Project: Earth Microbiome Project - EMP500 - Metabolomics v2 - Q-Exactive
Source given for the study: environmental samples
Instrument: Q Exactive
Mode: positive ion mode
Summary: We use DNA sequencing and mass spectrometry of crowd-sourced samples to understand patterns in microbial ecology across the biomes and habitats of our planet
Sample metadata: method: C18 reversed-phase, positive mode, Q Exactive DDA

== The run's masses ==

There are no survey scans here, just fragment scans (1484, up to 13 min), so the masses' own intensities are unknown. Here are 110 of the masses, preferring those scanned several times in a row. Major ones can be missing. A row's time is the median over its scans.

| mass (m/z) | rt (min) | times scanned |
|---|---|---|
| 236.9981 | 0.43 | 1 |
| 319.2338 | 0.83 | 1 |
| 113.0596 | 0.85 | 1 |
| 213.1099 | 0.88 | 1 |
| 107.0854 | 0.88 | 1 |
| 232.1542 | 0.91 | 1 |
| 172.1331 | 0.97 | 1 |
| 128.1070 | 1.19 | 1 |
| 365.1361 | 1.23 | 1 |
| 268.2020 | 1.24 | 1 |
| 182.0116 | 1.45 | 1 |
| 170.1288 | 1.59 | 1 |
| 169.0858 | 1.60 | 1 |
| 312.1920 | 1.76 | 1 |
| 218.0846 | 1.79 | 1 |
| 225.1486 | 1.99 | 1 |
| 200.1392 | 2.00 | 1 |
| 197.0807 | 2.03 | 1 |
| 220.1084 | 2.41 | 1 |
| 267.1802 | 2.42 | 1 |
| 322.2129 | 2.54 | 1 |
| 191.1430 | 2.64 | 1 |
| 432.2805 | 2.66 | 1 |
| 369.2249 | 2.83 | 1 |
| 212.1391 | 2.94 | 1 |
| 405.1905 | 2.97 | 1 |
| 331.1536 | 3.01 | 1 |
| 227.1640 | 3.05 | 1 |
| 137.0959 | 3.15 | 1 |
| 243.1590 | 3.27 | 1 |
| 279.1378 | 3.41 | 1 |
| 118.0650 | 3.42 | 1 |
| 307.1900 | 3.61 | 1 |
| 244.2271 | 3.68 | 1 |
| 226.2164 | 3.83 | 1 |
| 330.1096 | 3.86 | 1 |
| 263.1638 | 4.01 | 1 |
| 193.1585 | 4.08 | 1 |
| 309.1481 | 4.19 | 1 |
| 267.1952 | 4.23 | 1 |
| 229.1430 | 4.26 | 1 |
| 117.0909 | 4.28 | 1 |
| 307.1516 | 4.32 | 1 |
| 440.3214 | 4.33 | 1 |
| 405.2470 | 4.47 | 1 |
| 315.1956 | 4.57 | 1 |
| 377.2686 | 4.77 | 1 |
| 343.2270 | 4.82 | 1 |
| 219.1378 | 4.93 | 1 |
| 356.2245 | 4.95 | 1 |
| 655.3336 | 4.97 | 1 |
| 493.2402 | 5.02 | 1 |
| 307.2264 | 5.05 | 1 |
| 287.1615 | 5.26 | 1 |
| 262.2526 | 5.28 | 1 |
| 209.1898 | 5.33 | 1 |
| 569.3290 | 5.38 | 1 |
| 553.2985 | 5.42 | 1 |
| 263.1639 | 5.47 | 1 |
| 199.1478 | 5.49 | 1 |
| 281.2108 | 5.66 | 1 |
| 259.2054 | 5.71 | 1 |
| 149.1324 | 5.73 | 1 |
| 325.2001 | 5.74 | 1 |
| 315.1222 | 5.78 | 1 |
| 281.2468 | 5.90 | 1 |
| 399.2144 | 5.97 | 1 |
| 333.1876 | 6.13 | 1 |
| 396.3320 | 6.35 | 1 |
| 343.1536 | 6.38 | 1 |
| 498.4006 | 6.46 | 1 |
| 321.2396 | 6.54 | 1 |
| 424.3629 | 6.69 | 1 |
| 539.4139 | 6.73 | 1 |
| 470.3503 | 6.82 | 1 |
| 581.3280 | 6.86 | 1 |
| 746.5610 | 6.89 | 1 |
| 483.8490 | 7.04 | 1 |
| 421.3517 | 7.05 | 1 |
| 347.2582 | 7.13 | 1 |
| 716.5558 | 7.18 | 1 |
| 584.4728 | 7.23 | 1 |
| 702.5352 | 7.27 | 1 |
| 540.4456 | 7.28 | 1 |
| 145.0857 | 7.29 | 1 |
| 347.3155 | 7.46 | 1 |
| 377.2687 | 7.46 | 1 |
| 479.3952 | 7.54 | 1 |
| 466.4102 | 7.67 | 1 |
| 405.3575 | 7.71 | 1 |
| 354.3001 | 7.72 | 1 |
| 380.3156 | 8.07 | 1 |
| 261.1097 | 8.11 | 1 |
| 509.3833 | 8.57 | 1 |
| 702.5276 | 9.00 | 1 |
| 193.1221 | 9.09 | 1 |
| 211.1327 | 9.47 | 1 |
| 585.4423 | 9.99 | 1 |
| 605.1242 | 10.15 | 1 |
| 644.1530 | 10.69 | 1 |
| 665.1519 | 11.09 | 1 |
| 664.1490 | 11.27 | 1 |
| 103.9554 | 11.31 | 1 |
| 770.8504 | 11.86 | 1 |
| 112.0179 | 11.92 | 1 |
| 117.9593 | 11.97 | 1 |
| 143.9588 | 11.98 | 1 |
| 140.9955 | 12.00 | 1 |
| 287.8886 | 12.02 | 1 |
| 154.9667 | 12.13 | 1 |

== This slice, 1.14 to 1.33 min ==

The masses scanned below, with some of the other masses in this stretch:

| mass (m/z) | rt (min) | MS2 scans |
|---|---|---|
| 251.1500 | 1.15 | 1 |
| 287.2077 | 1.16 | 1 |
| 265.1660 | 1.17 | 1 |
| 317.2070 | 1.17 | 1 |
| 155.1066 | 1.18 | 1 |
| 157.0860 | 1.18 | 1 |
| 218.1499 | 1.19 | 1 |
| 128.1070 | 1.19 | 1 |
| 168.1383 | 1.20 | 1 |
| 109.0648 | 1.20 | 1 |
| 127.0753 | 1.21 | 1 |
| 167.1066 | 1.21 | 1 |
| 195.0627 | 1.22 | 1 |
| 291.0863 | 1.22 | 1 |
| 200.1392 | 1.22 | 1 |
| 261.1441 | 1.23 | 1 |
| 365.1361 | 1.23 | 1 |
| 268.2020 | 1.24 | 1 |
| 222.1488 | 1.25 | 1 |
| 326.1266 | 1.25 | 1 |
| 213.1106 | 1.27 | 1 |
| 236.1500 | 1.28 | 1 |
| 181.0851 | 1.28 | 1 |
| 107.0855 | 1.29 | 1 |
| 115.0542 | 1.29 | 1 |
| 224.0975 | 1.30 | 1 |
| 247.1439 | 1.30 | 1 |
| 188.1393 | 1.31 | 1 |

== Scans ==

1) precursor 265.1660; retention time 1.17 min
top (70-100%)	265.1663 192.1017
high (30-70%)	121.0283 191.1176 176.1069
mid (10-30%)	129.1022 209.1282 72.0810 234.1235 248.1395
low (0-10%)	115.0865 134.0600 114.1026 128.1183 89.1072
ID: C13H21N4O2+; most likely C13H20N4O2 as [M+H]+. No structure assigned. Estimated probability 0.74.
Peak formulas, by exact mass:
72.0810 C4H10N+
114.1026 C5H12N3+
115.0865 C5H11N2O+
121.0283 C7H5O2+
128.1183 C6H14N3+
129.1022 C6H13N2O+
134.0600 C8H8NO+
176.1069 C11H14NO+ (loss of C2H7N3O)
191.1176 C11H15N2O+ (loss of C2H6N2O)
192.1017 C11H14NO2+ (loss of C2H7N3)
209.1282 C11H17N2O2+ (loss of C2H4N2)
234.1235 C12H16N3O2+ (loss of CH5N)
248.1395 C13H18N3O2+ (loss of NH3)
265.1663 C13H21N4O2+ precursor

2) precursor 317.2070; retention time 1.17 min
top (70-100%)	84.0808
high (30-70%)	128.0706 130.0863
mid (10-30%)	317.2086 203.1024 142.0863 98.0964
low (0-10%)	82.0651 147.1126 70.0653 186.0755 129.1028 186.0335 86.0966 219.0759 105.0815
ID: C15H29N2O5+; most likely C15H28N2O5 as [M+H]+. No structure assigned. Estimated probability 0.88. Class: Carboxylic acids and derivatives.
Peak formulas, by exact mass:
70.0653 C4H8N+
82.0651 C5H8N+
84.0808 C5H10N+
86.0966 C5H12N+
98.0964 C6H12N+
128.0706 C6H10NO2+
129.1028 C6H13N2O+
130.0863 C6H12NO2+
142.0863 C7H12NO2+
147.1126 C6H15N2O2+
186.0755 C8H12NO4+
203.1024 C8H15N2O4+
317.2086 C15H29N2O5+ precursor

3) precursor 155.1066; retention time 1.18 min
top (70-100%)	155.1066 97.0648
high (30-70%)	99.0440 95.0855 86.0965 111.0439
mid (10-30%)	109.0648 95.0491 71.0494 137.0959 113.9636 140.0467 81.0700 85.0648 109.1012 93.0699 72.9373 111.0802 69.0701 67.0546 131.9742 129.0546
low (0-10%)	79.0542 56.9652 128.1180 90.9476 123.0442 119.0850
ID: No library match. Formula: undetermined. Precursor loses H2O to 137.0959, C2H6O to 109.0648, C4H8 to 99.0440, C2H4O2 to 95.0855. Fragments with one fitting formula: 137.0959 C9H13O+, 111.0802 C7H11O+, 111.0439 C6H7O2+, 109.1012 C8H13+, 109.0648 C7H9O+, 99.0440 C5H7O2+, 97.0648 C6H9O+, 95.0855 C7H11+, 95.0491 C6H7O+, 93.0699 C7H9+, 86.0965 C5H12N+, 85.0648 C5H9O+, 81.0700 C6H9+, 79.0542 C6H7+, 71.0494 C4H7O+, 69.0701 C5H9+, 67.0546 C5H7+.

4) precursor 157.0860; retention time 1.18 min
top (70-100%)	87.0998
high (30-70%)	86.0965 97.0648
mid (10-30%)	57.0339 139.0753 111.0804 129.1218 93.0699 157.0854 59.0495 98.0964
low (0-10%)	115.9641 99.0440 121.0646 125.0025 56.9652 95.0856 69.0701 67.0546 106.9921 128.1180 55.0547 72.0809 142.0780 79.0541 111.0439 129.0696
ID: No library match. Formula: undetermined. Precursor loses H2O to 139.0753, CH2O2 to 111.0804, C2H4O2 to 97.0648, CH2O2 + H2O to 93.0699. Fragments with one fitting formula: 111.0804 C7H11O+, 99.0440 C5H7O2+, 97.0648 C6H9O+, 95.0856 C7H11+, 93.0699 C7H9+, 69.0701 C5H9+, 59.0495 C3H7O+, 57.0339 C3H5O+.

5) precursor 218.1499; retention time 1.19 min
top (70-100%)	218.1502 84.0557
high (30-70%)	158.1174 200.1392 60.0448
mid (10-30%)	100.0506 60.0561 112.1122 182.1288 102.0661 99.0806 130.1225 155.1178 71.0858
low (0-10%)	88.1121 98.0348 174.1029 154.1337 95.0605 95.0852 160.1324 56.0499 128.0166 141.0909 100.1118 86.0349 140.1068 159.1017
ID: The ion is C9H20N3O3+. Estimated probability 1.00. Class: Carboxylic acids and derivatives.
Peak formulas, by exact mass:
56.0499 C3H6N+
60.0448 C2H6NO+
71.0858 C5H11+
84.0557 C3H6N3+
88.1121 C5H14N+
95.0605 C5H7N2+
95.0852 C7H11+
98.0348 C3H4N3O+
99.0806 C6H11O+
100.0506 C3H6N3O+
102.0661 C3H8N3O+
112.1122 C7H14N+
130.1225 C7H16NO+ (loss of C2H4N2O2)
154.1337 C8H16N3+ (loss of CH2O2 + H2O)
155.1178 C8H15N2O+ (loss of CH5NO2)
158.1174 C8H16NO2+ (loss of CH4N2O)
160.1324 C8H18NO2+ (loss of CH2N2O)
182.1288 C9H16N3O+ (loss of 2 H2O)
200.1392 C9H18N3O2+ (loss of H2O)
218.1502 C9H20N3O3+ precursor

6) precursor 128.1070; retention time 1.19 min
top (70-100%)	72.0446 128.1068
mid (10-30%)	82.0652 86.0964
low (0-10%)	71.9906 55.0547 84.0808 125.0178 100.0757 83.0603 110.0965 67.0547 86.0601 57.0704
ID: The ion is C7H14NO+. Estimated probability 1.00.
Peak formulas, by exact mass:
55.0547 C4H7+ (loss of C3H7NO)
72.0446 C3H6NO+ (loss of C4H8)
82.0652 C5H8N+ (loss of C2H6O)
84.0808 C5H10N+ (loss of C2H4O)
86.0964 C5H12N+ (loss of C2H2O)
100.0757 C5H10NO+ (loss of C2H4)
128.1068 C7H14NO+ precursor

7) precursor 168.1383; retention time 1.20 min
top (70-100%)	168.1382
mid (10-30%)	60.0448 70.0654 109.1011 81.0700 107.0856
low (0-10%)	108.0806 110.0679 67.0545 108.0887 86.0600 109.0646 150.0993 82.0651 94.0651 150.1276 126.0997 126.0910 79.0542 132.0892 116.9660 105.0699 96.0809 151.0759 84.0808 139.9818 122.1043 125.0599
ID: The ion is C10H18NO+. Estimated probability 0.98.
Peak formulas, by exact mass:
60.0448 C2H6NO+
67.0545 C5H7+
70.0654 C4H8N+ (loss of C6H10O)
79.0542 C6H7+ (loss of C4H11NO)
81.0700 C6H9+ (loss of C4H9NO)
82.0651 C5H8N+ (loss of C5H10O)
84.0808 C5H10N+ (loss of C5H8O)
86.0600 C4H8NO+ (loss of C6H10)
94.0651 C6H8N+ (loss of C4H10O)
96.0809 C6H10N+ (loss of C4H8O)
105.0699 C8H9+
107.0856 C8H11+ (loss of C2H7NO)
108.0806 C7H10N+ (loss of C3H8O)
109.0646 C7H9O+ (loss of C3H9N)
109.1011 C8H13+ (loss of C2H5NO)
126.0910 C7H12NO+ (loss of C3H6)
150.1276 C10H16N+ (loss of H2O)
168.1382 C10H18NO+ precursor

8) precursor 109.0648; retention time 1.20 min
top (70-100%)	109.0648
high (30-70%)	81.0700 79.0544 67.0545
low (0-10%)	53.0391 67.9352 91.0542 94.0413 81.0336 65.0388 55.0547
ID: The ion is C7H9O+. Estimated probability 1.00.
Peak formulas, by exact mass:
53.0391 C4H5+ (loss of C3H4O)
55.0547 C4H7+ (loss of C3H2O)
65.0388 C5H5+ (loss of C2H4O)
67.0545 C5H7+ (loss of C2H2O)
79.0544 C6H7+ (loss of CH2O)
81.0336 C5H5O+ (loss of C2H4)
81.0700 C6H9+ (loss of CO)
91.0542 C7H7+ (loss of H2O)
109.0648 C7H9O+ precursor

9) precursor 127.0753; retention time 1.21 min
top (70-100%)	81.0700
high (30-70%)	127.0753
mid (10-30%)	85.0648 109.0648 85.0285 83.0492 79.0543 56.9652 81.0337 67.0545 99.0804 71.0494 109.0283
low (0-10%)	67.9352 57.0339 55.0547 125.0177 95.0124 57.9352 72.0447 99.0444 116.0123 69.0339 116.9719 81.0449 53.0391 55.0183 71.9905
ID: The ion is C7H11O2+. Estimated probability 0.99.
Peak formulas, by exact mass:
53.0391 C4H5+ (loss of C3H6O2)
55.0183 C3H3O+ (loss of C4H8O)
55.0547 C4H7+ (loss of C3H4O2)
57.0339 C3H5O+ (loss of C4H6O)
67.0545 C5H7+ (loss of C2H4O2)
69.0339 C4H5O+ (loss of C3H6O)
71.0494 C4H7O+ (loss of C3H4O)
79.0543 C6H7+ (loss of CH4O2)
81.0337 C5H5O+ (loss of C2H6O)
81.0700 C6H9+ (loss of CH2O2)
83.0492 C5H7O+ (loss of C2H4O)
85.0285 C4H5O2+ (loss of C3H6)
85.0648 C5H9O+ (loss of C2H2O)
99.0444 C5H7O2+ (loss of C2H4)
99.0804 C6H11O+ (loss of CO)
109.0648 C7H9O+ (loss of H2O)
127.0753 C7H11O2+ precursor

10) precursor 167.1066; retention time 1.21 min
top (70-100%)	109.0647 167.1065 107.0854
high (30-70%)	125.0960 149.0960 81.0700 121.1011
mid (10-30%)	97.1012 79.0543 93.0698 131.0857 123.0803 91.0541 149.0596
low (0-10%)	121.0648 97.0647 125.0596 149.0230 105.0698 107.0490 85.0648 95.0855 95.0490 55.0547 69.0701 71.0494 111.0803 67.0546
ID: The ion is C10H15O2+. Estimated probability 1.00.
Peak formulas, by exact mass:
55.0547 C4H7+
67.0546 C5H7+
69.0701 C5H9+ (loss of C5H6O2)
71.0494 C4H7O+ (loss of C6H8O)
79.0543 C6H7+ (loss of C4H8O2)
81.0700 C6H9+ (loss of C4H6O2)
85.0648 C5H9O+ (loss of C5H6O)
91.0541 C7H7+ (loss of C3H8O2)
93.0698 C7H9+ (loss of C3H6O2)
95.0490 C6H7O+ (loss of C4H8O)
95.0855 C7H11+ (loss of C3H4O2)
97.0647 C6H9O+ (loss of C4H6O)
97.1012 C7H13+ (loss of C3H2O2)
105.0698 C8H9+ (loss of C2H6O2)
107.0490 C7H7O+ (loss of C3H8O)
107.0854 C8H11+ (loss of C2H4O2)
109.0647 C7H9O+ (loss of C3H6O)
111.0803 C7H11O+ (loss of C3H4O)
121.0648 C8H9O+ (loss of C2H6O)
121.1011 C9H13+ (loss of CH2O2)
123.0803 C8H11O+ (loss of C2H4O)
125.0596 C7H9O2+ (loss of C3H6)
125.0960 C8H13O+ (loss of C2H2O)
131.0857 C10H11+ (loss of 2 H2O)
149.0960 C10H13O+ (loss of H2O)
167.1065 C10H15O2+ precursor

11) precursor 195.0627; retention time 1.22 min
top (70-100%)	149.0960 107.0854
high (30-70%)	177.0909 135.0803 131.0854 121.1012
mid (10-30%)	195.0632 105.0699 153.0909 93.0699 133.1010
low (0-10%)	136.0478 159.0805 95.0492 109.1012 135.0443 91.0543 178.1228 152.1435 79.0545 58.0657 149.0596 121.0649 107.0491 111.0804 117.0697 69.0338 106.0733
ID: Best ion formula, uncertain: C8H12NaO4+.

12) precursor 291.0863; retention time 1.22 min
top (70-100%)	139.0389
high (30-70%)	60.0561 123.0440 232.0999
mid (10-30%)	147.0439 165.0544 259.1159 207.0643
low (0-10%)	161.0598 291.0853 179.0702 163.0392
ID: Likely epicatechin, Oc1cc(O)c2c(c1)OC(c1ccc(O)c(O)c1)C(O)C2 (C15H14O6, [M+H]+). Estimated probability 0.80. Class: Flavonoids.
Peak formulas, by exact mass:
123.0440 C7H7O2+
139.0389 C7H7O3+
147.0439 C9H7O2+
161.0598 C10H9O2+
165.0544 C9H9O3+
179.0702 C10H11O3+
207.0643 C11H11O4+ (loss of C4H4O2)
291.0853 C15H15O6+ precursor
Candidates for C15H14O6 [M+H]+, with the chance of each:
epicatechin, Oc1cc(O)c2c(c1)OC(c1ccc(O)c(O)c1)C(O)C2 0.80
not listed 0.20

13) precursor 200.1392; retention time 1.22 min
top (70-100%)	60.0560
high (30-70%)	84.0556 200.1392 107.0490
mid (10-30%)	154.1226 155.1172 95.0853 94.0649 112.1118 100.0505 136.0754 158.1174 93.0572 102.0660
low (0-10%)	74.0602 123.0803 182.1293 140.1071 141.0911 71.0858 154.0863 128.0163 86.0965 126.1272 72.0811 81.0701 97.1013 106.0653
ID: Best ion formula, uncertain: C9H18N3O2+. Estimated probability 0.80.
Peak formulas, by exact mass:
71.0858 C5H11+
72.0811 C4H10N+
74.0602 C3H8NO+
81.0701 C6H9+
84.0556 C3H6N3+
86.0965 C5H12N+
93.0572 C6H7N+•
94.0649 C6H8N+
95.0853 C7H11+
97.1013 C7H13+
100.0505 C3H6N3O+
102.0660 C3H8N3O+ (loss of C6H10O)
106.0653 C7H8N+
107.0490 C7H7O+
112.1118 C7H14N+ (loss of C2H4N2O2)
123.0803 C8H11O+ (loss of CH7N3O)
126.1272 C8H16N+ (loss of CH2N2O2)
136.0754 C8H10NO+
140.1071 C8H14NO+ (loss of CH4N2O)
141.0911 C8H13O2+ (loss of CH5N3)
154.0863 C8H12NO2+ (loss of CH6N2)
155.1172 C8H15N2O+ (loss of CH3NO)
158.1174 C8H16NO2+ (loss of CH2N2)
182.1293 C9H16N3O+ (loss of H2O)
200.1392 C9H18N3O2+ precursor

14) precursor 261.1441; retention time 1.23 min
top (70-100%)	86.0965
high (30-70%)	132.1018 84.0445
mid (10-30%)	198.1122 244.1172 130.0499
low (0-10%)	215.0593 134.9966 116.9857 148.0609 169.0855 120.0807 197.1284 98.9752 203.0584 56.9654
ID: C11H20N2O5, seen as [M+H]+. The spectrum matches gamma-Glutamylleucine, CC(C)CC(NC(=O)CCC(N)C(=O)O)C(=O)O (MSI level 2). Isomers are not excluded.
Peak formulas, by exact mass:
84.0445 C4H6NO+
86.0965 C5H12N+
130.0499 C5H8NO3+
132.1018 C6H14NO2+
169.0855 C9H13O3+ (loss of C2H8N2O2)
198.1122 C10H16NO3+ (loss of CH5NO2)
244.1172 C11H18NO5+ (loss of NH3)

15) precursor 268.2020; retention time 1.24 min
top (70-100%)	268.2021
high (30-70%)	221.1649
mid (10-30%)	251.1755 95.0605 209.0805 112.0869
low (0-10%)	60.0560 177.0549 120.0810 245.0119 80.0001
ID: C14H26N3O2+; most likely C14H25N3O2 as [M+H]+. No structure assigned. Estimated probability 0.81.
Peak formulas, by exact mass:
95.0605 C5H7N2+
112.0869 C5H10N3+
120.0810 C8H10N+
221.1649 C13H21N2O+ (loss of CH5NO)
251.1755 C14H23N2O2+ (loss of NH3)
268.2021 C14H26N3O2+ precursor

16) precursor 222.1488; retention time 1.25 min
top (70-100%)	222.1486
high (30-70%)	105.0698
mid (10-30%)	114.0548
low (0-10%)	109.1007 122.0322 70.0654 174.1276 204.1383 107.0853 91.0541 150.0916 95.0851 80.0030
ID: The ion is C13H20NO2+. Estimated probability 0.97.
Peak formulas, by exact mass:
70.0654 C4H8N+
91.0541 C7H7+
95.0851 C7H11+
105.0698 C8H9+
107.0853 C8H11+
109.1007 C8H13+
114.0548 C5H8NO2+
150.0916 C9H12NO+ (loss of C4H8O)
174.1276 C12H16N+ (loss of CH4O2)
204.1383 C13H18NO+ (loss of H2O)
222.1486 C13H20NO2+ precursor

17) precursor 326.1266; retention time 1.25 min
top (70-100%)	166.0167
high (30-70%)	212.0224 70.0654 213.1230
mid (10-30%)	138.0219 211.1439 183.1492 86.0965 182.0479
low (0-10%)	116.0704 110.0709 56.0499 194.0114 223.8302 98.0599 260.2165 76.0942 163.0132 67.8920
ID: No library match. Ranked ion formulas (unconfirmed): C15H21ClN3O3+ 0.24. Fragments with one fitting formula: 116.0704 C5H10NO2+, 110.0709 C5H8N3+, 86.0965 C5H12N+, 70.0654 C4H8N+, 56.0499 C3H6N+.

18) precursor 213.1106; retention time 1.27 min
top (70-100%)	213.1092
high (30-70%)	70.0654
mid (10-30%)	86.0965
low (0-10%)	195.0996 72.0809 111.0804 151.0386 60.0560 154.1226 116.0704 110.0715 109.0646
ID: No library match. Formula: undetermined. Precursor loses H2O to 195.0996. Fragments with one fitting formula: 111.0804 C7H11O+, 110.0715 C5H8N3+, 109.0646 C7H9O+, 72.0809 C4H10N+, 70.0654 C4H8N+.

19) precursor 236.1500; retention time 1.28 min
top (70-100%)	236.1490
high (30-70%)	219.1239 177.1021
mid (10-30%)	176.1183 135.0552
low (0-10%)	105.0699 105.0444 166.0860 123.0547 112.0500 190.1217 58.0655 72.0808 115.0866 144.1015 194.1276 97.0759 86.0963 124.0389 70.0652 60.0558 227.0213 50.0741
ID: Best ion formula, uncertain: C11H18N5O+. Estimated probability 0.62.
Peak formulas, by exact mass:
58.0655 C3H8N+
70.0652 C4H8N+
72.0808 C4H10N+
86.0963 C5H12N+
97.0759 C5H9N2+
105.0444 C6H5N2+
105.0699 C8H9+
112.0500 C4H6N3O+
115.0866 C5H11N2O+
123.0547 C6H7N2O+
135.0552 C7H7N2O+
176.1183 C10H14N3+ (loss of CH4N2O)
177.1021 C10H13N2O+ (loss of CH5N3)
219.1239 C11H15N4O+ (loss of NH3)
236.1490 C11H18N5O+ precursor
Candidates for C11H17N5O [M+H]+, with the chance of each:
N-[4-(diaminomethylideneamino)butyl]pyridine-4-carboxamide, NC(N)=NCCCCNC(=O)c1ccncc1 0.09
N-[4-(diaminomethylideneamino)butyl]pyridine-3-carboxamide, NC(N)=NCCCCNC(=O)c1cccnc1 0.07
not listed 0.84

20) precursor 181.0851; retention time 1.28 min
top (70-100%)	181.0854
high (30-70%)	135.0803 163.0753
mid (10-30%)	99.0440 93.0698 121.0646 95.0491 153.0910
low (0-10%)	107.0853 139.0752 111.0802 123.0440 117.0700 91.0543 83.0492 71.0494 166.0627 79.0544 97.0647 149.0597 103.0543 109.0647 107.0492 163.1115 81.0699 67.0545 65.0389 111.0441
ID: The ion is C10H13O3+. Estimated probability 1.00.
Peak formulas, by exact mass:
65.0389 C5H5+
67.0545 C5H7+
71.0494 C4H7O+
79.0544 C6H7+
81.0699 C6H9+
83.0492 C5H7O+ (loss of C5H6O2)
91.0543 C7H7+ (loss of C3H6O3)
93.0698 C7H9+ (loss of C3H4O3)
95.0491 C6H7O+ (loss of C4H6O2)
97.0647 C6H9O+ (loss of C4H4O2)
99.0440 C5H7O2+ (loss of C5H6O)
103.0543 C8H7+ (loss of C2H6O3)
107.0492 C7H7O+ (loss of C3H6O2)
107.0853 C8H11+ (loss of C2H2O3)
109.0647 C7H9O+ (loss of C3H4O2)
111.0441 C6H7O2+ (loss of C4H6O)
111.0802 C7H11O+ (loss of C3H2O2)
117.0700 C9H9+ (loss of CH2O2 + H2O)
121.0646 C8H9O+ (loss of C2H4O2)
123.0440 C7H7O2+ (loss of C3H6O)
135.0803 C9H11O+ (loss of CH2O2)
139.0752 C8H11O2+ (loss of C2H2O)
149.0597 C9H9O2+ (loss of CH4O)
153.0910 C9H13O2+ (loss of CO)
163.0753 C10H11O2+ (loss of H2O)
166.0627 C9H10O3+•
181.0854 C10H13O3+ precursor

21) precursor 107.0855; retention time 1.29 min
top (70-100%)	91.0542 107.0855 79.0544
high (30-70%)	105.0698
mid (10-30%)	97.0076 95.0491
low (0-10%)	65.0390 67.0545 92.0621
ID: The ion is C8H11+. Estimated probability 1.00.
Peak formulas, by exact mass:
65.0390 C5H5+ (loss of C3H6)
67.0545 C5H7+ (loss of C3H4)
79.0544 C6H7+ (loss of C2H4)
91.0542 C7H7+ (loss of CH4)
107.0855 C8H11+ precursor

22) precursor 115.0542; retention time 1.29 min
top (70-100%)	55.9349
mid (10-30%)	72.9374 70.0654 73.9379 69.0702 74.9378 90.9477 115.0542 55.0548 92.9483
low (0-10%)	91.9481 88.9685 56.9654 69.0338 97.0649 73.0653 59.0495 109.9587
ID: Likely inorganic or metal-containing ion. Estimated probability 0.80.

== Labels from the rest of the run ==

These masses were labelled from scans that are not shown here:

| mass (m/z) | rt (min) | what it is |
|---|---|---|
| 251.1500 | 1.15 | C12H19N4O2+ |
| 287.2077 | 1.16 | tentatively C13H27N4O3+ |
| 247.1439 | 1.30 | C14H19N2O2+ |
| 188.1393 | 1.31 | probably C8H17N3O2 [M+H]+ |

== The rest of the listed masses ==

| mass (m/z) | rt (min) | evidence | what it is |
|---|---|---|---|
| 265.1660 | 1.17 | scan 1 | probably C13H20N4O2 [M+H]+ |
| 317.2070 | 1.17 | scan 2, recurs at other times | probably C15H28N2O5 [M+H]+ (perhaps background, or a peak's tail) |
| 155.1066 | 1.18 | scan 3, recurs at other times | unassigned (perhaps background, or a peak's tail) |
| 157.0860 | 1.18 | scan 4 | unassigned |
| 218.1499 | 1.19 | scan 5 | C9H20N3O3+ |
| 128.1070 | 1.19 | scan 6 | C7H14NO+ |
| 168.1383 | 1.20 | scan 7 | C10H18NO+ |
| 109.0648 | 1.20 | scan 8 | C7H9O+ |
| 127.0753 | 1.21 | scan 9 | C7H11O2+ |
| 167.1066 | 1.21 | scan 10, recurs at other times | C10H15O2+ (perhaps background, or a peak's tail) |
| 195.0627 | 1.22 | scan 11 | tentatively C8H12NaO4+ |
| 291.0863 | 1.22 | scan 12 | likely epicatechin, C15H14O6 [M+H]+ |
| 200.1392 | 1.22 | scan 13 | tentatively C9H18N3O2+ |
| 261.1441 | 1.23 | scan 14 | putatively gamma-Glutamylleucine or an isomer, C11H20N2O5 [M+H]+ |
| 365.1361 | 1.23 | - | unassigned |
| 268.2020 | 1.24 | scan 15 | probably C14H25N3O2 [M+H]+ |
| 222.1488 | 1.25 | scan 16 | C13H20NO2+ |
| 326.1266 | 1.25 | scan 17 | unassigned |
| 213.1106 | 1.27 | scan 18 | unassigned |
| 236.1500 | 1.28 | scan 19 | tentatively C11H18N5O+ |
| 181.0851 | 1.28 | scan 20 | C10H13O3+ |
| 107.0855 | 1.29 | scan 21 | C8H11+ |
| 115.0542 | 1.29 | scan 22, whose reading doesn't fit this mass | unassigned |
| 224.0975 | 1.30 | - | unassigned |